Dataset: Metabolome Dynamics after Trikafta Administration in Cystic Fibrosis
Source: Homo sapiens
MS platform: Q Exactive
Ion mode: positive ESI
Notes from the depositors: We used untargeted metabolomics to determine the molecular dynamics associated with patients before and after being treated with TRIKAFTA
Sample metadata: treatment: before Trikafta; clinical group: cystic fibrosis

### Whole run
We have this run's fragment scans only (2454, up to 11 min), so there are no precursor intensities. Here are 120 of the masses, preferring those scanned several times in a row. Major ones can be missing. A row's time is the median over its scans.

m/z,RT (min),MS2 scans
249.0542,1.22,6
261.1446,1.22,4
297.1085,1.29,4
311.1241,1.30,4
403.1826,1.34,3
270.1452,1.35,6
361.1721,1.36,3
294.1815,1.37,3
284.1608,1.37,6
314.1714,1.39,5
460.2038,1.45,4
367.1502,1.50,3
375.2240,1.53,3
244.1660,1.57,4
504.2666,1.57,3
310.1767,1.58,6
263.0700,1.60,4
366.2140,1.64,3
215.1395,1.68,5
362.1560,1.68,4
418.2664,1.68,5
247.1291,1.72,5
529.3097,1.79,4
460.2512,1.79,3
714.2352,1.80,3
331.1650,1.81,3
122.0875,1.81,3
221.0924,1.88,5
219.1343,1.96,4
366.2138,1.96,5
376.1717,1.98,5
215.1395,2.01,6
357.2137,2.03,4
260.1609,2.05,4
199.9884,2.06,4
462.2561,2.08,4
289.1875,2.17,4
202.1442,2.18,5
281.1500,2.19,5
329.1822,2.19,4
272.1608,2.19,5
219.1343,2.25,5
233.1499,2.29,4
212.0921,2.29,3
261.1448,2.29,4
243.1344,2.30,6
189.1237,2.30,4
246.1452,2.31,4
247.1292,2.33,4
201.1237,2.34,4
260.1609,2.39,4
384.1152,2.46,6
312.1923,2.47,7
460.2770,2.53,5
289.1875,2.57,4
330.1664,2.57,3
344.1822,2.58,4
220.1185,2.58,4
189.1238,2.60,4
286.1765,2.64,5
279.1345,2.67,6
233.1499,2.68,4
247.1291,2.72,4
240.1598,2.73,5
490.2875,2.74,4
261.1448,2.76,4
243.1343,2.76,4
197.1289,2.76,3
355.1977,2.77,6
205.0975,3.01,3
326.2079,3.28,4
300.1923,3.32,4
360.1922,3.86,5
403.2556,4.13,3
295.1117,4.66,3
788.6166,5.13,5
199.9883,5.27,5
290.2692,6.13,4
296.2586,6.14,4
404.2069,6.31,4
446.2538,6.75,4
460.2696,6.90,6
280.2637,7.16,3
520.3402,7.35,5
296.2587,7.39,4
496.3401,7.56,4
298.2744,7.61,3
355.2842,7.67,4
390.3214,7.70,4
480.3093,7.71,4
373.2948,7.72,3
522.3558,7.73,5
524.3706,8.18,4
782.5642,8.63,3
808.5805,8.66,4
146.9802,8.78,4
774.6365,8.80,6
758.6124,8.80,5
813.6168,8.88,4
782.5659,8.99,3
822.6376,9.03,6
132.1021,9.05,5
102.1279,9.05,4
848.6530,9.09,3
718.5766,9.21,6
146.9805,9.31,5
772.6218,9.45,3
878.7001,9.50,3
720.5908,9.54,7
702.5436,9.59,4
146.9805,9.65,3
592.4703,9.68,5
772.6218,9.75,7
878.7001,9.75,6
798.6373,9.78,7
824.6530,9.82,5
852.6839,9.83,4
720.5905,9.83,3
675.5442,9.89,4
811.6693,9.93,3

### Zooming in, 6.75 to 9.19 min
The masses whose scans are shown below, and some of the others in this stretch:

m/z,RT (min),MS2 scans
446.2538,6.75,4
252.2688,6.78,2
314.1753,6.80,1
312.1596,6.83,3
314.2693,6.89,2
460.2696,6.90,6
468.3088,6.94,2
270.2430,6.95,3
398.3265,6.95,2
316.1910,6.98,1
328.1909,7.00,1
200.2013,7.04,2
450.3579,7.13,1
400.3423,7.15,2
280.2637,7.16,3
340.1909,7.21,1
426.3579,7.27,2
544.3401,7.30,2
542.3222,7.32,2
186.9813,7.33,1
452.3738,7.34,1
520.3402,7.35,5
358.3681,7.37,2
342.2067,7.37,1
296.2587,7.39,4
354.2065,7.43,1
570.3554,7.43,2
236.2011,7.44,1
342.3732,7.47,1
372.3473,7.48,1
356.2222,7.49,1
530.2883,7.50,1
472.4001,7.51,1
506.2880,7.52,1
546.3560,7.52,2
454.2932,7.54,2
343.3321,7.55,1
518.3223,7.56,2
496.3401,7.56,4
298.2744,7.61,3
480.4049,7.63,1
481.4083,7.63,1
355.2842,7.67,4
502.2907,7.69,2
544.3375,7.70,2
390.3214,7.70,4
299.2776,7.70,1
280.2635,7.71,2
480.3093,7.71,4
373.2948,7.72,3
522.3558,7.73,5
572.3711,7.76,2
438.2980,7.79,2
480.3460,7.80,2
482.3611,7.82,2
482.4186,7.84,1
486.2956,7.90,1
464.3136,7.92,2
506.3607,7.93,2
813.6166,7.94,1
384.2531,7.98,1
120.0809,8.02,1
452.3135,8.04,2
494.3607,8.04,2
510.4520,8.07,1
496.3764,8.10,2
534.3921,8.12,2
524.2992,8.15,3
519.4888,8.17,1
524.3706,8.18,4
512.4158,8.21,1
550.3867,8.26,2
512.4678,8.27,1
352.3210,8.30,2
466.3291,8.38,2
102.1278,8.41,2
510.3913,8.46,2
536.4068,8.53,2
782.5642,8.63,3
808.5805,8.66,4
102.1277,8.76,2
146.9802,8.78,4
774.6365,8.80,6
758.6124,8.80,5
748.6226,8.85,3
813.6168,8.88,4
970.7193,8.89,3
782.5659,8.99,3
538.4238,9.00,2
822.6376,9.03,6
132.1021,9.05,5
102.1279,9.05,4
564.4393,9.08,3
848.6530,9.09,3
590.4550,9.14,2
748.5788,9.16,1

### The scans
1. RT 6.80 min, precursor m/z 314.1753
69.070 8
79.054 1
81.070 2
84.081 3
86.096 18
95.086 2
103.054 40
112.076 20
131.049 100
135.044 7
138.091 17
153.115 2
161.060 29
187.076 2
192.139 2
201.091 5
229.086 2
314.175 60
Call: The ion is C19H24NO3+. Confidence 1.00. Class: Benzodioxoles.
Annotated peaks: 314.175: precursor; 201.091: C13H13O2+ loss of C6H11NO; 161.060: C10H9O2+ loss of C9H15NO; 138.091: C8H12NO+ loss of C11H12O2; 135.044: C8H7O2+ loss of C11H17NO; 131.049: C9H7O+ loss of C10H17NO2; 112.076: C6H10NO+; 103.054: C8H7+; 86.096: C5H12N+; 69.070: C5H9+

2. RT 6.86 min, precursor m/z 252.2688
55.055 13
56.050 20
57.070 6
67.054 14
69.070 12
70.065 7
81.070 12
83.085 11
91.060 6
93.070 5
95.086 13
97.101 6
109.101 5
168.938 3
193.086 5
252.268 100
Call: The ion is C17H34N+. Confidence 0.99.
Annotated peaks: 252.268: precursor; 109.101: C8H13+ loss of C9H21N; 97.101: C7H13+ loss of C10H21N; 95.086: C7H11+ loss of C10H23N; 93.070: C7H9+; 83.085: C6H11+ loss of C11H23N; 81.070: C6H9+ loss of C11H25N; 70.065: C4H8N+ loss of C13H26; 69.070: C5H9+ loss of C12H25N; 67.054: C5H7+ loss of C12H27N; 57.070: C4H9+ loss of C13H25N; 56.050: C3H6N+ loss of C14H28; 55.055: C4H7+ loss of C13H27N

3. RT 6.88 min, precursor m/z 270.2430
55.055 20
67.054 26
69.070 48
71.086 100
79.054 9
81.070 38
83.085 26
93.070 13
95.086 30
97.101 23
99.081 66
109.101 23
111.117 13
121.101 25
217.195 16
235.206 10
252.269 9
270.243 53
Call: The ion is C16H32NO2+. Confidence 0.99.
Annotated peaks: 270.243: precursor; 235.206: C16H27O+ loss of H2O + NH3; 217.195: C16H25+ loss of 2 H2O + NH3; 121.101: C9H13+; 111.117: C8H15+ loss of C8H17NO2; 109.101: C8H13+ loss of C8H19NO2; 99.081: C6H11O+ loss of C10H21NO; 97.101: C7H13+ loss of C9H19NO2; 95.086: C7H11+ loss of C9H21NO2; 93.070: C7H9+; 83.085: C6H11+ loss of C10H21NO2; 81.070: C6H9+ loss of C10H23NO2; 79.054: C6H7+; 71.086: C5H11+ loss of C11H21NO2; 69.070: C5H9+; 67.054: C5H7+; 55.055: C4H7+

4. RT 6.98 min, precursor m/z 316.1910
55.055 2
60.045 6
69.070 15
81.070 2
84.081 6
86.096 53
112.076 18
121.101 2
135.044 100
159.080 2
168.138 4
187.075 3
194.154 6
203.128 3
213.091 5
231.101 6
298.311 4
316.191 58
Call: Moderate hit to piperettine, O=C(CCCCC=Cc1ccc2c(c1)OCO2)N1CCCCC1; C19H25NO3 as [M+H]+. The formula is firmer than the structure.
Annotated peaks: 316.191: precursor; 231.101: C14H15O3+ loss of C5H11N; 213.091: C14H13O2+ loss of C5H13NO; 194.154: C12H20NO+ loss of C7H6O2; 187.075: C12H11O2+ loss of C7H15NO; 135.044: C8H7O2+ loss of C11H19NO; 112.076: C6H10NO+; 86.096: C5H12N+; 84.081: C5H10N+; 81.070: C6H9+

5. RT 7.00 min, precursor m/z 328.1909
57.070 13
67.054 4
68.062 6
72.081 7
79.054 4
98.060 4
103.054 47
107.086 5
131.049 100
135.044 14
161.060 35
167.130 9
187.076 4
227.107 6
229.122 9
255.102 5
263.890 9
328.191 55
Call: The ion is C20H26NO3+. Confidence 1.00. Class: Benzodioxoles.
Annotated peaks: 328.191: precursor; 255.102: C16H15O3+ loss of C4H11N; 229.122: C15H17O2+ loss of C5H9NO; 227.107: C15H15O2+ loss of C5H11NO; 161.060: C10H9O2+ loss of C10H17NO; 135.044: C8H7O2+ loss of C12H19NO; 131.049: C9H7O+ loss of C11H19NO2; 107.086: C8H11+; 103.054: C8H7+; 79.054: C6H7+; 72.081: C4H10N+; 57.070: C4H9+

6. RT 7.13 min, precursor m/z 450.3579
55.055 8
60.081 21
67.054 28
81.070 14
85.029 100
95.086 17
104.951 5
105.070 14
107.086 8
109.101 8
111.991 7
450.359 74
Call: The ion is C27H48NO4+. Confidence 1.00. Class: Fatty Acyls.
Annotated peaks: 450.359: precursor; 109.101: C8H13+; 107.086: C8H11+; 105.070: C8H9+; 95.086: C7H11+; 85.029: C4H5O2+; 81.070: C6H9+; 67.054: C5H7+; 60.081: C3H10N+; 55.055: C4H7+

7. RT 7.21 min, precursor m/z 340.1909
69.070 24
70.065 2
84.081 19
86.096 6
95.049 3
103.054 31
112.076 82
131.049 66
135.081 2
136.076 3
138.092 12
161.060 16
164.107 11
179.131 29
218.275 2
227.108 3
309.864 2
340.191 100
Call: The ion is C21H26NO3+. Confidence 0.99. Class: Benzodioxoles.
Annotated peaks: 340.191: precursor; 179.131: C11H17NO+•; 164.107: C10H14NO+ loss of C11H12O2; 161.060: C10H9O2+ loss of C11H17NO; 138.092: C8H12NO+; 131.049: C9H7O+; 112.076: C6H10NO+; 103.054: C8H7+; 86.096: C5H12N+; 84.081: C5H10N+; 69.070: C5H9+

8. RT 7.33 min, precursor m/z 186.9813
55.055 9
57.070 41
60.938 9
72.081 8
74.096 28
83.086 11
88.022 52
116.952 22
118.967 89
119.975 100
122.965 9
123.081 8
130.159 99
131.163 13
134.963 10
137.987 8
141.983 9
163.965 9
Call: Reads as inorganic or metal-containing ion. A better scan would help confirm this. Confidence 0.78.

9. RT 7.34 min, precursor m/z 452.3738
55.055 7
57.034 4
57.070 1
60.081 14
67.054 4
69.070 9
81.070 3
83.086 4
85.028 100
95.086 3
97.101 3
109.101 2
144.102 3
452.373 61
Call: The ion is C27H50NO4+. Confidence 1.00. Class: Fatty Acyls.
Annotated peaks: 452.373: precursor; 85.028: C4H5O2+; 83.086: C6H11+; 69.070: C5H9+; 60.081: C3H10N+; 55.055: C4H7+

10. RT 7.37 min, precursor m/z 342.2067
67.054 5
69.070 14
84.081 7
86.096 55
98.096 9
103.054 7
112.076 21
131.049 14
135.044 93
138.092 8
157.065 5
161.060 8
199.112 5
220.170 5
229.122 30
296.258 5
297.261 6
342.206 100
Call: Level 2: Pipernonaline | C21H27NO3 | [M+H]+ | O=C(C=CCCCCC=Cc1ccc2c(c1)OCO2)N1CCCCC1.
Annotated peaks: 342.206: precursor; 229.122: C15H17O2+ loss of C6H11NO; 220.170: C14H22NO+ loss of C7H6O2; 199.112: C14H15O+ loss of C7H13NO2; 161.060: C10H9O2+ loss of C11H19NO; 157.065: C11H9O+ loss of C10H19NO2; 138.092: C8H12NO+; 135.044: C8H7O2+; 131.049: C9H7O+; 112.076: C6H10NO+; 103.054: C8H7+; 98.096: C6H12N+; 86.096: C5H12N+; 84.081: C5H10N+ tetrahydropyridinium (piperidine type); 69.070: C5H9+; 67.054: C5H7+

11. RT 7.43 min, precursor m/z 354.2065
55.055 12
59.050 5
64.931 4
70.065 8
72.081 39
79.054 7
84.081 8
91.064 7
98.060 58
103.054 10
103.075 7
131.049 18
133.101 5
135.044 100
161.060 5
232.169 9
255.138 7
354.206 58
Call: The ion is C22H28NO3+. Confidence 1.00.
Annotated peaks: 354.206: precursor; 255.138: C17H19O2+ loss of C5H9NO; 232.169: C15H22NO+ loss of C7H6O2; 161.060: C10H9O2+ loss of C12H19NO; 135.044: C8H7O2+; 133.101: C10H13+; 131.049: C9H7O+; 103.075: C5H11O2+; 103.054: C8H7+; 98.060: C5H8NO+; 84.081: C5H10N+; 79.054: C6H7+; 72.081: C4H10N+; 70.065: C4H8N+; 59.050: C3H7O+; 55.055: C4H7+

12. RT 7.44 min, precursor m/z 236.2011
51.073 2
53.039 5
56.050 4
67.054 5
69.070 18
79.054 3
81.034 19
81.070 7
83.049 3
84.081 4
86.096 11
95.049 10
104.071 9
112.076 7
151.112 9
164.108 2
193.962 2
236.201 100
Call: Probably FA 10:2 amide of piperidine, C15H25NO, as [M+H]+. Confidence 0.81.
Annotated peaks: 236.201: precursor; 151.112: C10H15O+ loss of C5H11N; 112.076: C6H10NO+ loss of C9H16; 95.049: C6H7O+ loss of C9H19N; 86.096: C5H12N+ loss of C10H14O; 84.081: C5H10N+ loss of C10H16O; 83.049: C5H7O+ loss of C10H19N; 81.070: C6H9+ loss of C9H17NO; 81.034: C5H5O+ loss of C10H21N; 79.054: C6H7+ loss of C9H19NO; 69.070: C5H9+ loss of C10H17NO; 67.054: C5H7+ loss of C10H19NO; 56.050: C3H6N+ loss of C12H20O; 53.039: C4H5+ loss of C11H21NO

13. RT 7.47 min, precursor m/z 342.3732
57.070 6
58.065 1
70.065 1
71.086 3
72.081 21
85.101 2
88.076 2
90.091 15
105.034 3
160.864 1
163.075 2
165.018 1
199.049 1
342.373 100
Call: [M]+ of C22H48NO; a weak lead is 2-hydroxyethyl-dimethyl-octadecylazanium, CCCCCCCCCCCCCCCCCC[N+](C)(C)CCO or something close to it. Confidence 0.67. Class: Organonitrogen compounds.
Annotated peaks: 342.373: precursor; 90.091: C4H12NO+; 88.076: C4H10NO+; 85.101: C6H13+; 72.081: C4H10N+; 71.086: C5H11+; 70.065: C4H8N+; 58.065: C3H8N+; 57.070: C4H9+

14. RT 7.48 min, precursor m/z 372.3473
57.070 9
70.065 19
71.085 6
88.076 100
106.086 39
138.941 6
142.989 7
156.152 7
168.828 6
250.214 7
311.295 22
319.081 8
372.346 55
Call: Ion C22H46NO3+, likely [M+H]+ of C22H45NO3; structure open. Confidence 0.87.
Annotated peaks: 372.346: precursor; 311.295: C20H39O2+ loss of C2H7NO; 106.086: C4H12NO2+; 88.076: C4H10NO+; 71.085: C5H11+; 70.065: C4H8N+; 57.070: C4H9+

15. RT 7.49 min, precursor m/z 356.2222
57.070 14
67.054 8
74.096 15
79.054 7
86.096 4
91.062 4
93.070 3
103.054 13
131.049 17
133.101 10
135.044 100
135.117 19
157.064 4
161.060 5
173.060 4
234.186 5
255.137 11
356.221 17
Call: The ion is C22H30NO3+. Confidence 1.00. Class: Benzodioxoles.
Annotated peaks: 356.221: precursor; 255.137: C17H19O2+ loss of C5H11NO; 234.186: C15H24NO+ loss of C7H6O2; 161.060: C10H9O2+ loss of C12H21NO; 135.117: C10H15+; 135.044: C8H7O2+; 133.101: C10H13+; 131.049: C9H7O+; 103.054: C8H7+; 86.096: C5H12N+; 79.054: C6H7+; 74.096: C4H12N+; 67.054: C5H7+; 57.070: C4H9+

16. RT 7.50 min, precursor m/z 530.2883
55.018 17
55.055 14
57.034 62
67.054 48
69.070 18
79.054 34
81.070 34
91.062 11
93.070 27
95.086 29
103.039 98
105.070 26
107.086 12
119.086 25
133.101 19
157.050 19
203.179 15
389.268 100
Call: The ion is C26H45NO8P+. Confidence 0.92. Class: Glycerophospholipids.
Annotated peaks: 389.268: C24H37O4+ loss of C2H8NO4P; 203.179: C15H23+; 157.050: C7H9O4+; 133.101: C10H13+; 119.086: C9H11+; 107.086: C8H11+; 105.070: C8H9+; 103.039: C4H7O3+; 95.086: C7H11+; 93.070: C7H9+; 81.070: C6H9+; 79.054: C6H7+; 69.070: C5H9+; 67.054: C5H7+; 57.034: C3H5O+; 55.055: C4H7+; 55.018: C3H3O+

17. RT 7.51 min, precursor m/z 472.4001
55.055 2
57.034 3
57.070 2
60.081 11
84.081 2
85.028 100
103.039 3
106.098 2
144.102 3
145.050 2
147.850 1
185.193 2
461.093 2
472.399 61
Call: CAR 20:0;O, C27H53NO5, [M+H]+; acylcarnitine by its class-specific fragments.
Annotated peaks: 472.399: precursor; 85.028: C4H5O2+; 60.081: C3H10N+

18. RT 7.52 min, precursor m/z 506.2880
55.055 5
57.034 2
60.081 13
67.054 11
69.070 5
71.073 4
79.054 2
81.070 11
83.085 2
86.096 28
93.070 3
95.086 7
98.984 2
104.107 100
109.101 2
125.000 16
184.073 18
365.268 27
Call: Ion formula probably C24H45NO8P+. Confidence 0.53.
Annotated peaks: 365.268: C22H37O4+ loss of C2H8NO4P; 184.073: C5H15NO4P+; 125.000: C2H6O4P+; 104.107: C5H14NO+; 95.086: C7H11+; 86.096: C5H12N+; 81.070: C6H9+; 69.070: C5H9+; 67.054: C5H7+; 60.081: C3H10N+; 55.055: C4H7+

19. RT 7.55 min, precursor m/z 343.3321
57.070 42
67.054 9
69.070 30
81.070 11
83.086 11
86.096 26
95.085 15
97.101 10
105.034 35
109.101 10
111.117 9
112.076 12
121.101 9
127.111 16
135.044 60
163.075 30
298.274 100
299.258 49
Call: Ion formula probably C20H43N2O2+. Confidence 0.52.
Annotated peaks: 298.274: C18H36NO2+ loss of C2H7N; 127.111: C8H15O+; 121.101: C9H13+; 112.076: C6H10NO+; 111.117: C8H15+; 109.101: C8H13+; 97.101: C7H13+; 95.085: C7H11+; 86.096: C5H12N+; 83.086: C6H11+; 81.070: C6H9+; 69.070: C5H9+; 67.054: C5H7+; 57.070: C4H9+

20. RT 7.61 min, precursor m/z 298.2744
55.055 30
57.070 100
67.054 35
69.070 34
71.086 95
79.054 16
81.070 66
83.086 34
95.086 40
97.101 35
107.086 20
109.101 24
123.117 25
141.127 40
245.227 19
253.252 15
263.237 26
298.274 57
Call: The ion is C18H36NO2+. Confidence 1.00. Class: Fatty Acyls.
Annotated peaks: 298.274: precursor; 263.237: C18H31O+ loss of H2O + NH3; 253.252: C17H33O+ loss of CH3NO; 245.227: C18H29+ loss of 2 H2O + NH3; 141.127: C9H17O+ loss of C9H19NO; 123.117: C9H15+ loss of C9H21NO2; 109.101: C8H13+ loss of C10H23NO2; 107.086: C8H11+; 97.101: C7H13+; 95.086: C7H11+; 83.086: C6H11+; 81.070: C6H9+; 79.054: C6H7+; 71.086: C5H11+; 69.070: C5H9+; 67.054: C5H7+; 57.070: C4H9+; 55.055: C4H7+

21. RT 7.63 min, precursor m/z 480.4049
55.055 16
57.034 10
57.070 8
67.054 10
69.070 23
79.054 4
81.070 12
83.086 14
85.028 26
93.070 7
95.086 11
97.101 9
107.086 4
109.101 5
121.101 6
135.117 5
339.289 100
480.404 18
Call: Ion formula probably C29H54NO4+. This spectrum alone may not be enough to confirm it. Confidence 0.57.
Annotated peaks: 480.404: precursor; 339.289: C21H39O3+ loss of C8H15NO; 135.117: C10H15+; 121.101: C9H13+; 109.101: C8H13+; 107.086: C8H11+; 97.101: C7H13+; 95.086: C7H11+; 93.070: C7H9+; 85.028: C4H5O2+; 83.086: C6H11+; 81.070: C6H9+; 79.054: C6H7+; 69.070: C5H9+; 67.054: C5H7+; 57.070: C4H9+; 57.034: C3H5O+; 55.055: C4H7+

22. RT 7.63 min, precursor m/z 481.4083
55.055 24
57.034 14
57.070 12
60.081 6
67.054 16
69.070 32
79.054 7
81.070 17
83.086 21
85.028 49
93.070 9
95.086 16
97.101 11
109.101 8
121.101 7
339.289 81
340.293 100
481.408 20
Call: Fragments with one fitting formula: 121.101 C9H13+, 109.101 C8H13+, 97.101 C7H13+, 95.086 C7H11+, 93.070 C7H9+, 85.028 C4H5O2+, 83.086 C6H11+, 81.070 C6H9+, 79.054 C6H7+, 69.070 C5H9+, 67.054 C5H7+, 60.081 C3H10N+, 57.070 C4H9+, 57.034 C3H5O+, 55.055 C4H7+. No confident formula. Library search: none.

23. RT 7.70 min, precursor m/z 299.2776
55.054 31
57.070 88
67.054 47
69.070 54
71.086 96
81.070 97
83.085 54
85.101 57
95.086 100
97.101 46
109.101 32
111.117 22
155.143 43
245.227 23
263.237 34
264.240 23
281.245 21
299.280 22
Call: Ion formula probably C18H36NO2+. The selected precursor is its M+1 isotope peak. Confidence 0.87.

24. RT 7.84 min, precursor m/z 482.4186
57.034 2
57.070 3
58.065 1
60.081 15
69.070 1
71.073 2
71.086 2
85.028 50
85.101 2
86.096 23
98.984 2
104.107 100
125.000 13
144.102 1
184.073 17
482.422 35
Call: CAR 22:1, C29H55NO4, [M+H]+; acylcarnitine by its class-specific fragments.
Annotated peaks: 482.422: precursor; 104.107: C5H14NO+; 86.096: C5H12N+; 85.028: C4H5O2+; 60.081: C3H10N+

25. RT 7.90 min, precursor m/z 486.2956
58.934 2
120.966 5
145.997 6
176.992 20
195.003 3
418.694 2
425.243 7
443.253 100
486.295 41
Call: Lipid LPE O-18:2 (C23H46NO6P, [M+Na]+); chains and positions are not fixed. Confidence 0.90.
Annotated peaks: 486.295: precursor; 443.253: C21H41NaO6P+ loss of C2H5N; 425.243: C21H39NaO5P+ loss of C2H7NO; 176.992: C3H7NaO5P+; 145.997: C2H6NNaO3P+

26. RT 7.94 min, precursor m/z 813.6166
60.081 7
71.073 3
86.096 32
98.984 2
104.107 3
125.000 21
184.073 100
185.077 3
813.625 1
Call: Tentatively the lipid PC 38:3 (C46H86NO8P, [M+H]+). The selected precursor is its M+1 isotope peak. Confidence 0.55.

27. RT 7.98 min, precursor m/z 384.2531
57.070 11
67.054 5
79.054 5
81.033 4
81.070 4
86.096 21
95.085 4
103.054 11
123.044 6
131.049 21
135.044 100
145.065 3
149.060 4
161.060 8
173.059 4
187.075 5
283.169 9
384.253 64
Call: [M+H]+, C24H33NO3, CC(C)CNC(=O)C=CC=CCCCCCCC=Cc1ccc2c(c1)OCO2, guineensine [level 2] Chain isomers are possible.
Annotated peaks: 384.253: precursor; 283.169: C19H23O2+ loss of C5H11NO; 187.075: C12H11O2+ loss of C12H23NO; 173.059: C11H9O2+; 161.060: C10H9O2+; 149.060: C9H9O2+; 145.065: C10H9O+; 135.044: C8H7O2+; 131.049: C9H7O+; 123.044: C7H7O2+; 103.054: C8H7+; 95.085: C7H11+; 86.096: C5H12N+; 81.070: C6H9+; 81.033: C5H5O+; 79.054: C6H7+; 67.054: C5H7+; 57.070: C4H9+

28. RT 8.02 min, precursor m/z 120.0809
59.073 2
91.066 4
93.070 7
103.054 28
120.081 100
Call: The ion is C8H10N+. May be an in-source fragment. Confidence 1.00.
Annotated peaks: 120.081: precursor; 103.054: C8H7+ loss of NH3; 93.070: C7H9+ loss of HCN

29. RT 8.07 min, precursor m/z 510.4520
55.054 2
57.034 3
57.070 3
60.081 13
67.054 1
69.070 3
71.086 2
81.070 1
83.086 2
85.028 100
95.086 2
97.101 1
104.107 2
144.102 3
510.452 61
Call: acylcarnitine; CAR 24:1; C31H59NO4; [M+H]+.
Annotated peaks: 510.452: precursor; 85.028: C4H5O2+; 60.081: C3H10N+

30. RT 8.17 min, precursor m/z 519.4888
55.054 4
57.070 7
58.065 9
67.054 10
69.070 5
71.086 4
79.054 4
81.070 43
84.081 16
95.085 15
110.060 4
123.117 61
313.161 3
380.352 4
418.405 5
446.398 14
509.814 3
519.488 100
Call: The ion is C33H63N2O2+. Confidence 0.92.
Annotated peaks: 519.488: precursor; 446.398: C29H52NO2+ loss of C4H11N; 418.405: C28H52NO+ loss of C5H11NO; 380.352: C24H46NO2+ loss of C9H17N; 123.117: C9H15+; 110.060: C6H8NO+; 95.085: C7H11+; 84.081: C5H10N+; 81.070: C6H9+; 79.054: C6H7+; 71.086: C5H11+; 69.070: C5H9+; 67.054: C5H7+; 58.065: C3H8N+; 57.070: C4H9+; 55.054: C4H7+

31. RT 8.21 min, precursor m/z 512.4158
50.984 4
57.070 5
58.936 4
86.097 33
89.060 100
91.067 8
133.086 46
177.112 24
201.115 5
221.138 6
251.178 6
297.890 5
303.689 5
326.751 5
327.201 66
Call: The ion is C26H58NO8+. Confidence 0.99. Class: Organooxygen compounds.
Annotated peaks: 327.201: C14H31O8+ loss of C12H27N; 177.112: C8H17O4+; 133.086: C6H13O3+; 89.060: C4H9O2+; 57.070: C4H9+

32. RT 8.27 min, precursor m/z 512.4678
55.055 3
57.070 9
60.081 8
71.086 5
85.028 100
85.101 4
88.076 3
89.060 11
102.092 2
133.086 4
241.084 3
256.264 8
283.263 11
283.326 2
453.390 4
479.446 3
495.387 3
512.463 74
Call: Ranked ion formulas (unconfirmed): C31H62NO4+, score 0.85. If C31H62NO4+: assigned product ions: 283.263 C18H35O2+, 256.264 C16H34NO+, 85.028 C4H5O2+, 71.086 C5H11+, 60.081 C3H10N+, 57.070 C4H9+. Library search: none.

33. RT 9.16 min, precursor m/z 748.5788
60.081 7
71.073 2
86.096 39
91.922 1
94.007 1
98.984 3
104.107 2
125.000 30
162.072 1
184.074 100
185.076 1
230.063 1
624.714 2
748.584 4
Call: Fragments with one fitting formula: 86.096 C5H12N+, 60.081 C3H10N+. No confident formula. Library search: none.

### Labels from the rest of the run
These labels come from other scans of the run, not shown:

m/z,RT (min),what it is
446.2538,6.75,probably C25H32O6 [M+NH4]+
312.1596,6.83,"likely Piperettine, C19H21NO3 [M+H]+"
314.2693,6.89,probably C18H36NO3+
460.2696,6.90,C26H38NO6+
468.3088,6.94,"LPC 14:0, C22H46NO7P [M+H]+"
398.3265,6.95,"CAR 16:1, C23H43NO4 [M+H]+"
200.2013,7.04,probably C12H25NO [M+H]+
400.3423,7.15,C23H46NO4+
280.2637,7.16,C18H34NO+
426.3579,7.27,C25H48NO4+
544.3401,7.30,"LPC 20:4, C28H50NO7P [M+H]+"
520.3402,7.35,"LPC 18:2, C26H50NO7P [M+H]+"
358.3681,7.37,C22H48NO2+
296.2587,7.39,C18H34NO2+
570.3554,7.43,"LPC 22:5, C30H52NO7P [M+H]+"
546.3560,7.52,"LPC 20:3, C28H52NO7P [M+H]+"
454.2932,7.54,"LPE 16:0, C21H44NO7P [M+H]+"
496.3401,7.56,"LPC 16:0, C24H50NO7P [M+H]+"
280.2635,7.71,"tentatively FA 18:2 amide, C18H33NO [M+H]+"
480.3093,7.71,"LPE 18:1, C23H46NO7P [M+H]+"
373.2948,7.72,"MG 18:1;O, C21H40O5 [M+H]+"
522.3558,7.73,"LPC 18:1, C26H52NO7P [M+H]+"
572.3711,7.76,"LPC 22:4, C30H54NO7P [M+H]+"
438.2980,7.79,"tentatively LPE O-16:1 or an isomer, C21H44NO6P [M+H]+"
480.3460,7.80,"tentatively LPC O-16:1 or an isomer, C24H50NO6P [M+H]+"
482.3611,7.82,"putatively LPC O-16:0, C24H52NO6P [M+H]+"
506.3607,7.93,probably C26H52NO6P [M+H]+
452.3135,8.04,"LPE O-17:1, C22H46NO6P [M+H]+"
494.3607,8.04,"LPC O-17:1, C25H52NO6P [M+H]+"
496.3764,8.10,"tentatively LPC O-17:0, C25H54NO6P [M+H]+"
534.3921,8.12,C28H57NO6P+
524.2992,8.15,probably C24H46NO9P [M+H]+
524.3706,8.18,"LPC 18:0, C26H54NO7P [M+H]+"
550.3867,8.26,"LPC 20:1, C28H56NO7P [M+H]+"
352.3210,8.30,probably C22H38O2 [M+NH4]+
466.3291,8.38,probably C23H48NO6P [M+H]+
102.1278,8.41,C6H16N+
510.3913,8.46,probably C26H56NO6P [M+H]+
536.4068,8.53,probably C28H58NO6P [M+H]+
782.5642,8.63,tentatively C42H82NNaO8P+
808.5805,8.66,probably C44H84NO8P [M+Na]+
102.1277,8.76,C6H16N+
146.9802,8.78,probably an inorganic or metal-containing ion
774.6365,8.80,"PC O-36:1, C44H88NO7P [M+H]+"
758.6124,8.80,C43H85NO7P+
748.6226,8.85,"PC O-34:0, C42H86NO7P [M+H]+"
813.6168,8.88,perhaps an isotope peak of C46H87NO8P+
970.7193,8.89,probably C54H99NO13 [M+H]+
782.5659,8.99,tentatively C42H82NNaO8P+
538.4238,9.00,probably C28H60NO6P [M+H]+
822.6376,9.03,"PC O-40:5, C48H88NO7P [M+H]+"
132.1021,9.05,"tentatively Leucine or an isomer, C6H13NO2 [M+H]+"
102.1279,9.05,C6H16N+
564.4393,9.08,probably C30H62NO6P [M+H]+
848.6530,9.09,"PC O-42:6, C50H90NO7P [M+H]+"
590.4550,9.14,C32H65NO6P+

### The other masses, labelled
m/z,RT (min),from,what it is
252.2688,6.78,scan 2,C17H34N+
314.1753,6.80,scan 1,C19H24NO3+
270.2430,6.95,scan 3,C16H32NO2+
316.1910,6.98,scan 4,"tentatively piperettine or an isomer, C19H25NO3 [M+H]+"
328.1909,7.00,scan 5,C20H26NO3+
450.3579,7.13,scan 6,C27H48NO4+
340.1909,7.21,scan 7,C21H26NO3+
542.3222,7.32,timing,probably [M+Na]+ of the molecule that gives 520.3402 (LPC 18:2)
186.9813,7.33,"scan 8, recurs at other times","probably an inorganic or metal-containing ion (perhaps background, or a peak's tail)"
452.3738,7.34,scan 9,C27H50NO4+
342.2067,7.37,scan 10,"putatively Pipernonaline, C21H27NO3 [M+H]+"
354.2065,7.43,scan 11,C22H28NO3+
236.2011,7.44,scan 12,"likely FA 10:2 amide of piperidine, C15H25NO [M+H]+"
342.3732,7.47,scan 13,"tentatively 2-hydroxyethyl-dimethyl-octadecylazanium or an isomer, C22H48NO [M]+, usually a lab contaminant"
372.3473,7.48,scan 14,probably C22H45NO3 [M+H]+
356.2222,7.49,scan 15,C22H30NO3+
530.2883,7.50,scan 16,C26H45NO8P+
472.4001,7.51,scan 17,"CAR 20:0;O, C27H53NO5 [M+H]+"
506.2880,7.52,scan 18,tentatively C24H45NO8P+
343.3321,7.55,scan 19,tentatively C20H43N2O2+
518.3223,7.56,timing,probably [M+Na]+ of the molecule that gives 496.3401 (LPC 16:0)
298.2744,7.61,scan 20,C18H36NO2+
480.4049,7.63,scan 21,tentatively C29H54NO4+
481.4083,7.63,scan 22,unlabelled
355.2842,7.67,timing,probably [M+H-H2O]+ of the molecule that gives 373.2948 (MG 18:1;O)
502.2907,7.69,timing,probably [M+Na]+ of the molecule that gives 480.3093 (LPE 18:1)
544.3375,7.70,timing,probably [M+Na]+ of the molecule that gives 522.3558 (LPC 18:1)
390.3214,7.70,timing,probably [M+NH4]+ of the molecule that gives 373.2948 (MG 18:1;O)
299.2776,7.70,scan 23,perhaps an isotope peak of C18H36NO2+
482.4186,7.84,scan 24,"CAR 22:1, C29H55NO4 [M+H]+"
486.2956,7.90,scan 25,"LPE O-18:2, C23H46NO6P [M+Na]+"
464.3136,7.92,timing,probably [M+H]+ of the molecule that gives 486.2956 (LPE O-18:2)
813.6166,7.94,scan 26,perhaps an isotope peak of C46H87NO8P+
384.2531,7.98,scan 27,"putatively guineensine or an isomer, C24H33NO3 [M+H]+"
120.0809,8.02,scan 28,C8H10N+
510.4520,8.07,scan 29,"CAR 24:1, C31H59NO4 [M+H]+"
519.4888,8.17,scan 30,C33H63N2O2+
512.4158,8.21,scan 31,C26H58NO8+
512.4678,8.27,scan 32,unlabelled
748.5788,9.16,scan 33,unlabelled

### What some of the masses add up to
- At 7.35 min, 2 masses probably come from one molecule, LPC 18:2 (C26H50NO7P): 520.3402 [M+H]+ and 542.3222 [M+Na]+.
- At 7.56 min, 2 masses probably come from one molecule, LPC 16:0 (C24H50NO7P): 496.3401 [M+H]+ and 518.3223 [M+Na]+.
- At 7.71 min, 2 masses probably come from one molecule, LPE 18:1 (C23H46NO7P): 480.3093 [M+H]+ and 502.2907 [M+Na]+.
- At 7.72 min, 3 masses probably come from one molecule, MG 18:1;O (C21H40O5): 373.2948 [M+H]+, 390.3214 [M+NH4]+ and 355.2842 [M+H-H2O]+.
- At 7.73 min, 2 masses probably come from one molecule, LPC 18:1 (C26H52NO7P): 522.3558 [M+H]+ and 544.3375 [M+Na]+.
- At 7.90 min, 2 masses probably come from one molecule, LPE O-18:2 (C23H46NO6P): 486.2956 [M+Na]+ and 464.3136 [M+H]+.